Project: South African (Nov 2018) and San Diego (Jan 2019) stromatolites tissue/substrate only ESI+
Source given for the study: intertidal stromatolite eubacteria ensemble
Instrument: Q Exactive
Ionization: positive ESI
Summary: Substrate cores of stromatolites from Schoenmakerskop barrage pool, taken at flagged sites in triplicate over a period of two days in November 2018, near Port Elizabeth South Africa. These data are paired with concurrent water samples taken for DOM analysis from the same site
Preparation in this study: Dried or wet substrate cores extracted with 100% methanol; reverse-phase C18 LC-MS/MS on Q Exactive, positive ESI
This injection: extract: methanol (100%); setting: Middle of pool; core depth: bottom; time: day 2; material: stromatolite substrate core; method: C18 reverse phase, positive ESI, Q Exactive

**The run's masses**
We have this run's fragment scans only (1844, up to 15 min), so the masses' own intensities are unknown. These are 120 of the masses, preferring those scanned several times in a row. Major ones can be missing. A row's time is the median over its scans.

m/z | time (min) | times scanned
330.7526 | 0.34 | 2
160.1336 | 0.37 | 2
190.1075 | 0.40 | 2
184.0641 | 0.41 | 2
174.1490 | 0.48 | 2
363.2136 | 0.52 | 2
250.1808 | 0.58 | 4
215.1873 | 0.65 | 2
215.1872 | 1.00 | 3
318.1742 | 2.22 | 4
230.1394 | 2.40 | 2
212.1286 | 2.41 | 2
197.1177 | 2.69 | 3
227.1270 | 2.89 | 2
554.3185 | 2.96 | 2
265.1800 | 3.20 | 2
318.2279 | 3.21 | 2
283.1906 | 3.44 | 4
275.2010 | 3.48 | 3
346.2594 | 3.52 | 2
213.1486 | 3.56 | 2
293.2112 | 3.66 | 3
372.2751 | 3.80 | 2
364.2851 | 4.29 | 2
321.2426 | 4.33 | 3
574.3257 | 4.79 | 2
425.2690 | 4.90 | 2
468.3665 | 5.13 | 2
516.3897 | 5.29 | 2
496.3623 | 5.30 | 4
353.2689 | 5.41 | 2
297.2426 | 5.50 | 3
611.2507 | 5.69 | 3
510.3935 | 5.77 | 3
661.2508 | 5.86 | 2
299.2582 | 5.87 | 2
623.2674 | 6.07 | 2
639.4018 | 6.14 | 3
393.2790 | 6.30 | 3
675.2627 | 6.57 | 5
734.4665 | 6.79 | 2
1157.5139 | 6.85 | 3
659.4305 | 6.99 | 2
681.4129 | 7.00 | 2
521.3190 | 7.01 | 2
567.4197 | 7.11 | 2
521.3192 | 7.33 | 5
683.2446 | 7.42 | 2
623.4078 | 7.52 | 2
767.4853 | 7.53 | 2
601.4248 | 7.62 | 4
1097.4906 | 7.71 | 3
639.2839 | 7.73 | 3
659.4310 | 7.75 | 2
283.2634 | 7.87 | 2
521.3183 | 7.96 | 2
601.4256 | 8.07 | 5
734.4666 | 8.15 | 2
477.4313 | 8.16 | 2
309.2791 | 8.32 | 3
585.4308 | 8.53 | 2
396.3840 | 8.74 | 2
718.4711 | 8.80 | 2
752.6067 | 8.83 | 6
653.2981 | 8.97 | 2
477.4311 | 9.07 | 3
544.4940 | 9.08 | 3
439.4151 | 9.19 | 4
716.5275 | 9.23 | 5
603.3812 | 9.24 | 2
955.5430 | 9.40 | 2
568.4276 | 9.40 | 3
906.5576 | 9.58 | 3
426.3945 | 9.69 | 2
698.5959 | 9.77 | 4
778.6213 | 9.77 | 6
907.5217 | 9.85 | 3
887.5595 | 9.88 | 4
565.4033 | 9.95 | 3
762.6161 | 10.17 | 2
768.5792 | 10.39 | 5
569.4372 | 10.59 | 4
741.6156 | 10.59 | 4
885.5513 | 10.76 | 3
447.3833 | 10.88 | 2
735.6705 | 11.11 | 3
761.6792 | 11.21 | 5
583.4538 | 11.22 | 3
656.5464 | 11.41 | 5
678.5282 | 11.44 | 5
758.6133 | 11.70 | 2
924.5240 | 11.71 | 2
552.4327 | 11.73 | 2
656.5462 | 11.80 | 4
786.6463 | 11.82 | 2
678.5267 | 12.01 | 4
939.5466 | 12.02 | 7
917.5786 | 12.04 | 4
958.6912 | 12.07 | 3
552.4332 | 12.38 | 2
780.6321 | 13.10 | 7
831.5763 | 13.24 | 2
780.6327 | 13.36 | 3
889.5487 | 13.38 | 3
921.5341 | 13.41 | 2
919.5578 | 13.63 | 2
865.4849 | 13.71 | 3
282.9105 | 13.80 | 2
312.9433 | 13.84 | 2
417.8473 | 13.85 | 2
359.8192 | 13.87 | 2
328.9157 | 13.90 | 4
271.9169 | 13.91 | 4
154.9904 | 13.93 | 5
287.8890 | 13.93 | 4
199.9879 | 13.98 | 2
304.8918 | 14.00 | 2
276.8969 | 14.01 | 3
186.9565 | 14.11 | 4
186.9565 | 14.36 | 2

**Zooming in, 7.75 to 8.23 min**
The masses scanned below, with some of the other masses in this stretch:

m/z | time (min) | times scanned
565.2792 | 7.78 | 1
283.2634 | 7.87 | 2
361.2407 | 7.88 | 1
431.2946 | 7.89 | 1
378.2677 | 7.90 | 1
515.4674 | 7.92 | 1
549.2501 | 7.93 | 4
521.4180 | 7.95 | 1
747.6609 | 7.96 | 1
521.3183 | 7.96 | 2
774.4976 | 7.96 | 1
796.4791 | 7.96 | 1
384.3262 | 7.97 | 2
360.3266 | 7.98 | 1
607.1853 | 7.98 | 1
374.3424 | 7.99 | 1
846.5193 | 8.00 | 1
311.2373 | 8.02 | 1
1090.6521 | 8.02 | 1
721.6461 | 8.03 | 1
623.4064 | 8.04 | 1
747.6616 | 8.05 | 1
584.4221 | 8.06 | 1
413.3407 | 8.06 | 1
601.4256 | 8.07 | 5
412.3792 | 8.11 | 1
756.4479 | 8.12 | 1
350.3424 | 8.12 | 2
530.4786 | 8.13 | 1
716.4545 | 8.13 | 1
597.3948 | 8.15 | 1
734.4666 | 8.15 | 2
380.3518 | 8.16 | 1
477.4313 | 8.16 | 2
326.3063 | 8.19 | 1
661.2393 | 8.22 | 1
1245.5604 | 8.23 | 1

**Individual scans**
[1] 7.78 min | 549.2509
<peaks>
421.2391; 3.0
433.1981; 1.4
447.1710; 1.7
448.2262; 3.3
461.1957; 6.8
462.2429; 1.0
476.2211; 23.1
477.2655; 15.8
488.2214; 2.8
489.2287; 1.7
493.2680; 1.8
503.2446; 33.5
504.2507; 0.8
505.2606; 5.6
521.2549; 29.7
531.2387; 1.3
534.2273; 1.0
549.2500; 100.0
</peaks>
Tentative composition C33H33N4O4+. (p = 0.58).
Annotated peaks:
447.1710: C29H23N2O3+
461.1957: C29H25N4O2+ (loss of C4H8O2)
477.2655: C31H33N4O+ (loss of C2O3)
489.2287: C31H29N4O2+ (loss of C2H4O2)
503.2446: C32H31N4O2+ (loss of CH2O2)
505.2606: C32H33N4O2+ (loss of CO2)
521.2549: C32H33N4O3+ (loss of CO)
549.2500: C33H33N4O4+ (precursor)
Ranked candidates for C33H32N4O4 [M+H]+:
C=Cc1c(C)c2cc3nc4c5c6[nH]c(cc7nc(cc1[nH]2)C(C)=C7CC)c(C)c6C(=O)OC5(O)C(=O)CCC4C3C, p=9%
C=CC1=C(C)c2cc3[nH]c(c4c5[nH]c(cc6nc(cc1n2)C(C)=C6CC)c(C)c5C(=O)OC4=O)C(CCC=O)C3C (in silico), p=5%
something else, p=86%

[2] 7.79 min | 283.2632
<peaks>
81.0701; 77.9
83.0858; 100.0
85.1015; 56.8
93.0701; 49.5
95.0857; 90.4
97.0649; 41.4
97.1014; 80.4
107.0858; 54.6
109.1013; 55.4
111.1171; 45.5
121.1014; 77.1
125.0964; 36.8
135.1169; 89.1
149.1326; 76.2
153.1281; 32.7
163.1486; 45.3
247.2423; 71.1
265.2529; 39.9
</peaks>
Composition C18H35O2+; not identified further. (p = 1.00).
Annotated peaks:
81.0701: C6H9+
83.0858: C6H11+
85.1015: C6H13+
93.0701: C7H9+
95.0857: C7H11+
97.0649: C6H9O+
97.1014: C7H13+
107.0858: C8H11+
109.1013: C8H13+
111.1171: C8H15+
121.1014: C9H13+
125.0964: C8H13O+
135.1169: C10H15+
149.1326: C11H17+
153.1281: C10H17O+
247.2423: C18H31+ (loss of 2 H2O)
265.2529: C18H33O+ (loss of H2O)

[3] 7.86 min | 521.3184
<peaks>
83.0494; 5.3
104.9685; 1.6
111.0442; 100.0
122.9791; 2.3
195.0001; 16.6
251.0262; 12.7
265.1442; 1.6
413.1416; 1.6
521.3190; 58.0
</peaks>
Fragments with one fitting formula: 111.0442 C6H7O2+, 83.0494 C5H7O+.

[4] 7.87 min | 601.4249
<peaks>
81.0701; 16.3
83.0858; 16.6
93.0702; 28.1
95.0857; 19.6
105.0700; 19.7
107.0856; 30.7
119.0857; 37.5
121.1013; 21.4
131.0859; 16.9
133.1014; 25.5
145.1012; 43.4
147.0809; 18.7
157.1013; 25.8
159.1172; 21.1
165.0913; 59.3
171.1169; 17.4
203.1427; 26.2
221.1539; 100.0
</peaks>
Level 3: related to the [M+H]+ ion of Antheraxanthin, CC(C=CC=C(C)C=CC1=C(C)CC(O)CC1(C)C)=CC=CC=C(C)C=CC=C(C)C=CC12OC1(C)CC(O)CC2(C)C, with +O (+15.9949 Da). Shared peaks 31, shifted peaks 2. Ion C40H57O4+, neutral C40H56O4. Treat the relationship as a lead only.
Annotated peaks:
93.0702: C7H9+
95.0857: C7H11+
105.0700: C8H9+
107.0856: C8H11+
119.0857: C9H11+
121.1013: C9H13+
131.0859: C10H11+
133.1014: C10H13+
145.1012: C11H13+
147.0809: C10H11O+
157.1013: C12H13+
159.1172: C12H15+
165.0913: C10H13O2+
171.1169: C13H15+
203.1427: C14H19O+
221.1539: C14H21O2+

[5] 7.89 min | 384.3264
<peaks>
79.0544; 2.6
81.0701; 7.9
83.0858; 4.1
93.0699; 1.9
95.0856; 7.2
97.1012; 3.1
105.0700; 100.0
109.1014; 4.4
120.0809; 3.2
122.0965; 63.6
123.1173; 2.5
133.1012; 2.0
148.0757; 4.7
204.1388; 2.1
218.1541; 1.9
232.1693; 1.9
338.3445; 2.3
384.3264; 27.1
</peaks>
Ion C26H42NO+, likely [M+H]+ of C26H41NO; structure open. (p = 0.75). Likely class: Fatty Acyls.
Annotated peaks:
81.0701: C6H9+
83.0858: C6H11+
95.0856: C7H11+
105.0700: C8H9+
109.1014: C8H13+
122.0965: C8H12N+
148.0757: C9H10NO+
384.3264: C26H42NO+ (precursor)

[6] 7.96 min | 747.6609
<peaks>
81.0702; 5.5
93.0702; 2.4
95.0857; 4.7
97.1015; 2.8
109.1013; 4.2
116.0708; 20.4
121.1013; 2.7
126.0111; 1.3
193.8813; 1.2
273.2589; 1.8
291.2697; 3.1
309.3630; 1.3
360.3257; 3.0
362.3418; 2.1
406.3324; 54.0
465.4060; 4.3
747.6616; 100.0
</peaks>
Ranked ion formulas (unconfirmed): C46H87N2O5+ 0.52. If C46H87N2O5+: assigned product ions: 465.4060 C28H53N2O3+, 406.3324 C25H44NO3+, 360.3257 C24H42NO+, 291.2697 C20H35O+, 121.1013 C9H13+, 116.0708 C5H10NO2+, 109.1013 C8H13+, 97.1015 C7H13+, 95.0857 C7H11+, 93.0702 C7H9+, 81.0702 C6H9+.

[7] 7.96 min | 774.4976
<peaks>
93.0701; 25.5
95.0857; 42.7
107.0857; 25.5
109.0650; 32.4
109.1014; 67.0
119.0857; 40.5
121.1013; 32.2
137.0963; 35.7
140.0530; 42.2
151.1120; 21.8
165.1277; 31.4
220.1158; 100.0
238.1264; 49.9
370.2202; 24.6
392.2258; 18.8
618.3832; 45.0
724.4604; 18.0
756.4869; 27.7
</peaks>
Mass differences fit H2O to 756.4869. Fragments with one fitting formula: 165.1277 C11H17O+, 151.1120 C10H15O+, 137.0963 C9H13O+, 121.1013 C9H13+, 119.0857 C9H11+, 109.1014 C8H13+, 109.0650 C7H9O+, 107.0857 C8H11+, 95.0857 C7H11+, 93.0701 C7H9+.

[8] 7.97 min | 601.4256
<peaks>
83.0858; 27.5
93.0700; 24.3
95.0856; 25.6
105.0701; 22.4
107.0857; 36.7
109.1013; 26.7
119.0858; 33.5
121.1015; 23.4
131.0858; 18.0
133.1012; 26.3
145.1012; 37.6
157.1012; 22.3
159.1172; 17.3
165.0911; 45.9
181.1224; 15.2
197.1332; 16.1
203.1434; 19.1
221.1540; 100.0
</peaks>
Composition C40H57O4+; not identified further. (p = 1.00).
Annotated peaks:
83.0858: C6H11+
93.0700: C7H9+
95.0856: C7H11+
105.0701: C8H9+
107.0857: C8H11+
109.1013: C8H13+
119.0858: C9H11+
121.1015: C9H13+
131.0858: C10H11+
133.1012: C10H13+
145.1012: C11H13+
157.1012: C12H13+
159.1172: C12H15+
165.0911: C10H13O2+
181.1224: C11H17O2+
197.1332: C15H17+
203.1434: C14H19O+
221.1540: C14H21O2+

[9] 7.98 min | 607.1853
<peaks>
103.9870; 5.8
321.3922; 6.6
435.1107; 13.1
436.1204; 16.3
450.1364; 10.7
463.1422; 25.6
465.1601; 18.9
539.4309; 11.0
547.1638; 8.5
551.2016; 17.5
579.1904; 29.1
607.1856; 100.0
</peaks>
Mass differences fit CO to 579.1904, C2H4O2 to 547.1638.

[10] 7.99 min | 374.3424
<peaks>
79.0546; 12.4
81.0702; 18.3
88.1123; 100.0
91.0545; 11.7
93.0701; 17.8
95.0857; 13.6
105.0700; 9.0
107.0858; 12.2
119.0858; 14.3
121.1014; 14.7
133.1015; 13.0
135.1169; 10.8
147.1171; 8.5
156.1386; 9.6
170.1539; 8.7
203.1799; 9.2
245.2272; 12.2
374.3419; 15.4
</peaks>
Ion C25H44NO+, likely [M+H]+ of C25H43NO; structure open. (p = 0.95). Likely class: Fatty Acyls.
Annotated peaks:
79.0546: C6H7+
81.0702: C6H9+
88.1123: C5H14N+
91.0545: C7H7+
93.0701: C7H9+
95.0857: C7H11+
105.0700: C8H9+
107.0858: C8H11+
119.0858: C9H11+
121.1014: C9H13+
133.1015: C10H13+
135.1169: C10H15+
147.1171: C11H15+
156.1386: C9H18NO+
170.1539: C10H20NO+
203.1799: C15H23+
245.2272: C18H29+
374.3419: C25H44NO+ (precursor)
Ranked candidates for C25H43NO [M+H]+:
CCCCC=CCC=CCC=CCC=CCCCCC(=O)NCCCCC (in silico), p=17%
something else, p=83%

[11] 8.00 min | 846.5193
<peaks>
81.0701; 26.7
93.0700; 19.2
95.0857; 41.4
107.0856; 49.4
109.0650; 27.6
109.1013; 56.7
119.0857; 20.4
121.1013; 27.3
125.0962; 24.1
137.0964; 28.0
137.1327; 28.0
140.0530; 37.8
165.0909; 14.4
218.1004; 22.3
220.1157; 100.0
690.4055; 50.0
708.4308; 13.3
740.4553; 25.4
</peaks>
Fragments with one fitting formula: 137.1327 C10H17+, 137.0964 C9H13O+, 125.0962 C8H13O+, 121.1013 C9H13+, 119.0857 C9H11+, 109.1013 C8H13+, 109.0650 C7H9O+, 107.0856 C8H11+, 95.0857 C7H11+, 93.0700 C7H9+, 81.0701 C6H9+.

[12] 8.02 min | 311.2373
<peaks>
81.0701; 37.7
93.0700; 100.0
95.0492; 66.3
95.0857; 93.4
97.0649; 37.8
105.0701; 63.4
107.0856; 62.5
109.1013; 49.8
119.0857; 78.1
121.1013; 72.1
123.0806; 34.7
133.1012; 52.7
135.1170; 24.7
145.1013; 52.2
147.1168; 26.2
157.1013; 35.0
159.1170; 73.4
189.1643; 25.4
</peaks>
Composition C22H31O+; not identified further. (p = 0.99).
Annotated peaks:
81.0701: C6H9+
93.0700: C7H9+
95.0492: C6H7O+
95.0857: C7H11+
97.0649: C6H9O+
105.0701: C8H9+
107.0856: C8H11+
109.1013: C8H13+
119.0857: C9H11+
121.1013: C9H13+
123.0806: C8H11O+
133.1012: C10H13+
135.1170: C10H15+
145.1013: C11H13+
147.1168: C11H15+
157.1013: C12H13+
159.1170: C12H15+
189.1643: C14H21+
Ranked candidates:
Desogestrel, C#CC1(O)CCC2C3CCC4=CCCCC4C3C(=C)CC21CC as [M+H]+, p=7%
CC(C=CC=C(C)C1=CC2=C(C)CCCC2(C)CCC1)=CC=O as [M+H]+, p=7%
CC(C=CC=C(C)C1=CC2=C(CCC1)CCCC2(C)C)=CC=O as [M+H]+, p=6%
CC12Cc3cocc3CC1CCC1C2CCC2(C)C1CCC2(C)O as [M+H-H2O]+, p=4%
something else, p=76%

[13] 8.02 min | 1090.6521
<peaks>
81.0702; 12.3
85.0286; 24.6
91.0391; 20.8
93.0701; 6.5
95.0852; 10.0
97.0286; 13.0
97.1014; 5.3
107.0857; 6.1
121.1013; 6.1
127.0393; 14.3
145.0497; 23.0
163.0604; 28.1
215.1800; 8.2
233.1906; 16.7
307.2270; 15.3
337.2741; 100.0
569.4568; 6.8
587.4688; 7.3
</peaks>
Fragments with one fitting formula: 127.0393 C6H7O3+, 121.1013 C9H13+, 107.0857 C8H11+, 97.1014 C7H13+, 97.0286 C5H5O2+, 95.0852 C7H11+, 93.0701 C7H9+, 91.0391 C3H7O3+, 85.0286 C4H5O2+, 81.0702 C6H9+.

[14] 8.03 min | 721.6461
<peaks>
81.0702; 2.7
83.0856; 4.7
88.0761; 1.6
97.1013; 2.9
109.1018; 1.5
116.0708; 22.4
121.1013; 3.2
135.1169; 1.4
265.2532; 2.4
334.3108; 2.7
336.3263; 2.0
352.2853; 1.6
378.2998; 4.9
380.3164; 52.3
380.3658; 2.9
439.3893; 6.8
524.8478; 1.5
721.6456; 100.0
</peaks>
Ranked ion formulas (unconfirmed): C44H85N2O5+ 0.51. If C44H85N2O5+: assigned ions: 439.3893 C26H51N2O3+, 380.3164 C23H42NO3+, 378.2998 C23H40NO3+, 334.3108 C22H40NO+, 265.2532 C18H33O+, 121.1013 C9H13+, 116.0708 C5H10NO2+, 97.1013 C7H13+, 83.0856 C6H11+, 81.0702 C6H9+.

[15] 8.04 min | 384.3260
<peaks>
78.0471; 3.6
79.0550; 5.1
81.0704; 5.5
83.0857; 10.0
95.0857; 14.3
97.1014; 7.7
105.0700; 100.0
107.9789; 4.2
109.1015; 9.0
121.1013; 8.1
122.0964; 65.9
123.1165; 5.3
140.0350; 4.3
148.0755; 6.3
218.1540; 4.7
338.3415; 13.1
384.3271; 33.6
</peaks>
Ion C26H42NO+, likely [M+H]+ of C26H41NO; structure open. (p = 0.74). Likely class: Fatty Acyls.
Annotated peaks:
79.0550: C6H7+
81.0704: C6H9+
83.0857: C6H11+
95.0857: C7H11+
97.1014: C7H13+
105.0700: C8H9+
109.1015: C8H13+
121.1013: C9H13+
122.0964: C8H12N+
123.1165: C9H15+
148.0755: C9H10NO+
218.1540: C14H20NO+
384.3271: C26H42NO+ (precursor)

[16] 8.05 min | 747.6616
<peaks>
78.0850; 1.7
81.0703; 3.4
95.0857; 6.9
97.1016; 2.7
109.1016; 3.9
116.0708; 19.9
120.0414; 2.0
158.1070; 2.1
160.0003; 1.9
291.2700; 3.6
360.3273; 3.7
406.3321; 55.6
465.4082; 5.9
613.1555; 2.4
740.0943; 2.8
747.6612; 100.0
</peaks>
Fragments with one fitting formula: 116.0708 C5H10NO2+, 109.1016 C8H13+, 95.0857 C7H11+, 81.0703 C6H9+. Ranked ion formulas (unconfirmed): C46H87N2O5+ 0.47.

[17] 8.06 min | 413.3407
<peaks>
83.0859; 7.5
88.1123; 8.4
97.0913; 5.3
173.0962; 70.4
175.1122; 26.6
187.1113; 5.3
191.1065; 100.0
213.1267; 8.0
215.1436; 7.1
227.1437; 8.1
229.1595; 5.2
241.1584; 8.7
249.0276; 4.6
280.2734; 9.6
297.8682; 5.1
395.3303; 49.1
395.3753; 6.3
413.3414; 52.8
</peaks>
Ion C28H45O2+, likely [M+H]+ of C28H44O2; structure open. (p = 0.95). Likely class: Steroids and steroid derivatives.
Annotated peaks:
83.0859: C6H11+
173.0962: C12H13O+
175.1122: C12H15O+
187.1113: C13H15O+
191.1065: C12H15O2+
213.1267: C15H17O+
215.1436: C15H19O+
227.1437: C16H19O+
229.1595: C16H21O+
241.1584: C17H21O+
395.3303: C28H43O+ (loss of H2O)
413.3414: C28H45O2+ (precursor)
Ranked candidates for C28H44O2 [M+H]+:
CC(C)C(C)CCC(C)C1CCC2C3=C(CCC21C)C1(C)CCC(O)CC1=CC3=O (in silico), p=20%
something else, p=80%

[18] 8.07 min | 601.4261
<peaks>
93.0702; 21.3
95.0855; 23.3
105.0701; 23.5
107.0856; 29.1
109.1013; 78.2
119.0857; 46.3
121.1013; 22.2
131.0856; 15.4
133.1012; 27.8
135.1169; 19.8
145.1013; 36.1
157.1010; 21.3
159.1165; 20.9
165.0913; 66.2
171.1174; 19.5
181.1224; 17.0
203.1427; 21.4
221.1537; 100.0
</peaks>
Composition C40H57O4+; not identified further. (p = 1.00). Likely class: Prenol lipids.
Annotated peaks:
93.0702: C7H9+
95.0855: C7H11+
105.0701: C8H9+
107.0856: C8H11+
109.1013: C8H13+
119.0857: C9H11+
121.1013: C9H13+
131.0856: C10H11+
133.1012: C10H13+
135.1169: C10H15+
145.1013: C11H13+
157.1010: C12H13+
159.1165: C12H15+
165.0913: C10H13O2+
171.1174: C13H15+
181.1224: C11H17O2+
203.1427: C14H19O+
221.1537: C14H21O2+

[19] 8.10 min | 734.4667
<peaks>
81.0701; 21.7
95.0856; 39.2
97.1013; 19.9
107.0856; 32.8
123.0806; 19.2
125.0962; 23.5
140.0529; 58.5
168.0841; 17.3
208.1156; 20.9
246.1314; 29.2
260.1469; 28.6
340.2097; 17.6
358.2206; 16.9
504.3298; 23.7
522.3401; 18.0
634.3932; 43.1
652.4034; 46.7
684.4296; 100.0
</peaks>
Fragments with one fitting formula: 125.0962 C8H13O+, 123.0806 C8H11O+, 107.0856 C8H11+, 97.1013 C7H13+, 95.0856 C7H11+, 81.0701 C6H9+. Ranked ion formulas (unconfirmed): C41H68NO8S+ 0.20.

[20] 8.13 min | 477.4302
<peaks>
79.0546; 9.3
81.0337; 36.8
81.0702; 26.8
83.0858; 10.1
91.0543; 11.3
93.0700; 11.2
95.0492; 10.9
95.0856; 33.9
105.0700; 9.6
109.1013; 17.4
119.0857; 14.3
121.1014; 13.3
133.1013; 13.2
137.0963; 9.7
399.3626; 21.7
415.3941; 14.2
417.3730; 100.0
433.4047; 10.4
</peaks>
Ion C31H57O3+, likely [M+H]+ of C31H56O3; structure open. (p = 0.77).
Annotated peaks:
79.0546: C6H7+
81.0337: C5H5O+
81.0702: C6H9+
83.0858: C6H11+
91.0543: C7H7+
93.0700: C7H9+
95.0492: C6H7O+
95.0856: C7H11+
105.0700: C8H9+
109.1013: C8H13+
119.0857: C9H11+
121.1014: C9H13+
133.1013: C10H13+
137.0963: C9H13O+
399.3626: C28H47O+
415.3941: C29H51O+ (loss of C2H6O2)
417.3730: C28H49O2+ (loss of C3H8O)
433.4047: C29H53O2+ (loss of C2H4O)

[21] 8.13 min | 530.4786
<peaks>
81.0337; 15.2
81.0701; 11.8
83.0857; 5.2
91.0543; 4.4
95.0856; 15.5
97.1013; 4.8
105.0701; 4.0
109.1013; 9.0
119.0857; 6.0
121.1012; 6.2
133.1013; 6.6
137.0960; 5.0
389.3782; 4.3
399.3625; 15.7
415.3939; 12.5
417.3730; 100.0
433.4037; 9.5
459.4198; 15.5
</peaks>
Ion C31H64NO5+, likely [M+NH4]+ of C31H60O5; structure open. (p = 0.96).
Annotated peaks:
81.0337: C5H5O+
81.0701: C6H9+
83.0857: C6H11+
91.0543: C7H7+
95.0856: C7H11+
97.1013: C7H13+
109.1013: C8H13+
119.0857: C9H11+
121.1012: C9H13+
133.1013: C10H13+
137.0960: C9H13O+
399.3625: C28H47O+
415.3939: C29H51O+
417.3730: C28H49O2+
433.4037: C29H53O2+
459.4198: C31H55O2+

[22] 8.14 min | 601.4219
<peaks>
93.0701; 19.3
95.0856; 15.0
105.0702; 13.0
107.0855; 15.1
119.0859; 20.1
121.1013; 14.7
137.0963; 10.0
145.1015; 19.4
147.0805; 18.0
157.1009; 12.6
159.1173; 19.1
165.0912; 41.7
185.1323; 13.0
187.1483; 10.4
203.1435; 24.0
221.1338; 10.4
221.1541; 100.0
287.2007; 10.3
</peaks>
Composition C40H57O4+; not identified further. (p = 1.00).
Annotated peaks:
93.0701: C7H9+
95.0856: C7H11+
105.0702: C8H9+
107.0855: C8H11+
119.0859: C9H11+
121.1013: C9H13+
137.0963: C9H13O+
145.1015: C11H13+
147.0805: C10H11O+
157.1009: C12H13+
159.1173: C12H15+
165.0912: C10H13O2+
185.1323: C14H17+
187.1483: C14H19+
203.1435: C14H19O+
221.1338: C17H17+
221.1541: C14H21O2+
287.2007: C19H27O2+

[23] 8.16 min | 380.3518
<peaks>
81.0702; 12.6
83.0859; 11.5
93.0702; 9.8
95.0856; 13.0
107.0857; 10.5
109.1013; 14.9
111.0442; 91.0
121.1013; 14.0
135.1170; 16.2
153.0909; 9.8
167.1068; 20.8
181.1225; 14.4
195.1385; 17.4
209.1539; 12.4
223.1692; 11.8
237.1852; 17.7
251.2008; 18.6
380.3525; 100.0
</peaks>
Tentative composition C24H46NO2+. (p = 0.70).
Annotated peaks:
81.0702: C6H9+
83.0859: C6H11+
93.0702: C7H9+
95.0856: C7H11+
107.0857: C8H11+
109.1013: C8H13+
111.0442: C6H7O2+
121.1013: C9H13+
135.1170: C10H15+
153.0909: C9H13O2+
167.1068: C10H15O2+
181.1225: C11H17O2+
195.1385: C12H19O2+
209.1539: C13H21O2+
223.1692: C14H23O2+
237.1852: C15H25O2+
251.2008: C16H27O2+
380.3525: C24H46NO2+ (precursor)

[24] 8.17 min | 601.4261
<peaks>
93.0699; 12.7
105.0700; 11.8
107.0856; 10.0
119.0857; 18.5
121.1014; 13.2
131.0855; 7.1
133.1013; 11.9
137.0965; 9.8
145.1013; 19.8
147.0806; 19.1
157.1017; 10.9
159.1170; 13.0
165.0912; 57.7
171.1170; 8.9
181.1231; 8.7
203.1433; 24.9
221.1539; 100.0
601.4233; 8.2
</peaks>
Composition C40H57O4+; not identified further. (p = 1.00).
Annotated peaks:
93.0699: C7H9+
105.0700: C8H9+
107.0856: C8H11+
119.0857: C9H11+
121.1014: C9H13+
131.0855: C10H11+
133.1013: C10H13+
137.0965: C9H13O+
145.1013: C11H13+
147.0806: C10H11O+
157.1017: C12H13+
159.1170: C12H15+
165.0912: C10H13O2+
171.1170: C13H15+
181.1231: C11H17O2+
203.1433: C14H19O+
221.1539: C14H21O2+
601.4233: C40H57O4+ (precursor)

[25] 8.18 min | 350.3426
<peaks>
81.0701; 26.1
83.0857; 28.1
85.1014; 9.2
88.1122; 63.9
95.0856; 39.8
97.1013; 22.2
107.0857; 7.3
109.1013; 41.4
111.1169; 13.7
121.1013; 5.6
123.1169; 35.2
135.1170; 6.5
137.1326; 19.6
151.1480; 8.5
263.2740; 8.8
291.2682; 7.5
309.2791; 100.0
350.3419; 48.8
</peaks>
Composition C23H44NO+; not identified further. (p = 0.95).
Annotated peaks:
81.0701: C6H9+
83.0857: C6H11+
85.1014: C6H13+
88.1122: C5H14N+
95.0856: C7H11+
97.1013: C7H13+
107.0857: C8H11+
109.1013: C8H13+
111.1169: C8H15+
121.1013: C9H13+
123.1169: C9H15+
135.1170: C10H15+
137.1326: C10H17+
151.1480: C11H19+
263.2740: C19H35+ (loss of C4H9NO)
291.2682: C20H35O+ (loss of C3H9N)
350.3419: C23H44NO+ (precursor)

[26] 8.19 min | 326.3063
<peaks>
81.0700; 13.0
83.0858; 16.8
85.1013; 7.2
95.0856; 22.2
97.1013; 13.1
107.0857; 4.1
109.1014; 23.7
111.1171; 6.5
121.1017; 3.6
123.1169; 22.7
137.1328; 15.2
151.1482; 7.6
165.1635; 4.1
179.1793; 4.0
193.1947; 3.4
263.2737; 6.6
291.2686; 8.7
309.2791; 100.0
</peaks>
Ion C20H40NO2+, likely [M+NH4]+ of C20H36O2; structure open. (p = 0.97).
Annotated peaks:
81.0700: C6H9+
83.0858: C6H11+
85.1013: C6H13+
95.0856: C7H11+
97.1013: C7H13+
107.0857: C8H11+
109.1014: C8H13+
111.1171: C8H15+
123.1169: C9H15+
137.1328: C10H17+
151.1482: C11H19+
165.1635: C12H21+
179.1793: C13H23+
263.2737: C19H35+ (loss of CH5NO2)
291.2686: C20H35O+ (loss of H2O + NH3)
309.2791: C20H37O2+ (loss of NH3)

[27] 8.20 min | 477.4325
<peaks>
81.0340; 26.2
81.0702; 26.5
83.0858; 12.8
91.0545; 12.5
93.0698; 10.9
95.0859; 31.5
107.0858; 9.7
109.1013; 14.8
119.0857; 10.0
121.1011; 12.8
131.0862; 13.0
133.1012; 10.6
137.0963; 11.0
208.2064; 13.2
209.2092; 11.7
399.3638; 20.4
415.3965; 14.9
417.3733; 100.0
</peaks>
Elutes with scan 21, and the two masses fit one molecule, C31H60O5, as [M+NH4]+ there and [M+H-2H2O]+ here. So this ion is probably C31H57O3+.
Annotated peaks:
81.0340: C5H5O+
81.0702: C6H9+
83.0858: C6H11+
91.0545: C7H7+
93.0698: C7H9+
95.0859: C7H11+
107.0858: C8H11+
109.1013: C8H13+
119.0857: C9H11+
121.1011: C9H13+
131.0862: C10H11+
133.1012: C10H13+
137.0963: C9H13O+
399.3638: C28H47O+
417.3733: C28H49O2+ (loss of C3H8O)

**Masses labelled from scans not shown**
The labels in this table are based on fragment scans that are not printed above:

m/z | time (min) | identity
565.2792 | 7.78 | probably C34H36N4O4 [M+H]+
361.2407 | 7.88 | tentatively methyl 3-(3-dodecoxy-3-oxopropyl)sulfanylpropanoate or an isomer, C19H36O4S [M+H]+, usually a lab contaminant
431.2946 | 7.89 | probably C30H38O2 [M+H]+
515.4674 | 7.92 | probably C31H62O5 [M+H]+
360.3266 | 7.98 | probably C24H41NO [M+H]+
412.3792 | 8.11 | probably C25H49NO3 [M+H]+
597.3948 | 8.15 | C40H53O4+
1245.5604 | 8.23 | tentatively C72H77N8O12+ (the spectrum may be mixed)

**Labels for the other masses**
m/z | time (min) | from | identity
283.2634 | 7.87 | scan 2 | C18H35O2+
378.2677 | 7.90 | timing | probably [M+NH4]+ of the molecule that gives 361.2407 (C19H36O4S), usually a lab contaminant
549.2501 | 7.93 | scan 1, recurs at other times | tentatively C33H33N4O4+ (perhaps background, or a peak's tail)
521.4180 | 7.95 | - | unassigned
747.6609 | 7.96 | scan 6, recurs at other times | unassigned (perhaps background, or a peak's tail)
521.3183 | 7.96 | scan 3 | unassigned
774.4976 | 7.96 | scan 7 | unassigned
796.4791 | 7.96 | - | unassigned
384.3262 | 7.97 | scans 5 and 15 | probably C26H41NO [M+H]+
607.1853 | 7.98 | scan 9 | unassigned
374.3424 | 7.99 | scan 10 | probably C25H43NO [M+H]+
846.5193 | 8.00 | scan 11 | unassigned
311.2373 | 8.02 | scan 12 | C22H31O+
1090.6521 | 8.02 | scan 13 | unassigned
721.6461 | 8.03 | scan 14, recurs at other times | unassigned (perhaps background, or a peak's tail)
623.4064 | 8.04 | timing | probably [M+Na]+ of the molecule that gives 601.4256 (C40H56O4)
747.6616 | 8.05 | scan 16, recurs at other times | unassigned (perhaps background, or a peak's tail)
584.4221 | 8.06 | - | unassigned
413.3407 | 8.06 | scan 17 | probably C28H44O2 [M+H]+
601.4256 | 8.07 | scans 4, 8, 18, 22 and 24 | probably C40H56O4 [M+H]+
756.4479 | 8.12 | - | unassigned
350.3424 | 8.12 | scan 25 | C23H44NO+
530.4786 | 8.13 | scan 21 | probably C31H60O5 [M+NH4]+
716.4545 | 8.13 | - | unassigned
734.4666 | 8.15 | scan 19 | unassigned
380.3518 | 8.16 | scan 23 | tentatively C24H46NO2+
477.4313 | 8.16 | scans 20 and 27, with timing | probably [M+H-2H2O]+ of the molecule that gives 530.4786 (C31H60O5)
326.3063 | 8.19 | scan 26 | probably C20H36O2 [M+NH4]+
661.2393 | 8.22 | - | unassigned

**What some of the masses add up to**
- At 7.88 min, 2 masses probably come from one molecule, tentatively methyl 3-(3-dodecoxy-3-oxopropyl)sulfanylpropanoate or an isomer (C19H36O4S), usually a lab contaminant: 361.2407 [M+H]+ and 378.2677 [M+NH4]+.
- At 8.07 min, 2 masses probably come from one molecule, C40H56O4: 601.4256 [M+H]+ and 623.4064 [M+Na]+.
- At 8.13 min, 2 masses probably come from one molecule, C31H60O5: 530.4786 [M+NH4]+ and 477.4313 [M+H-2H2O]+.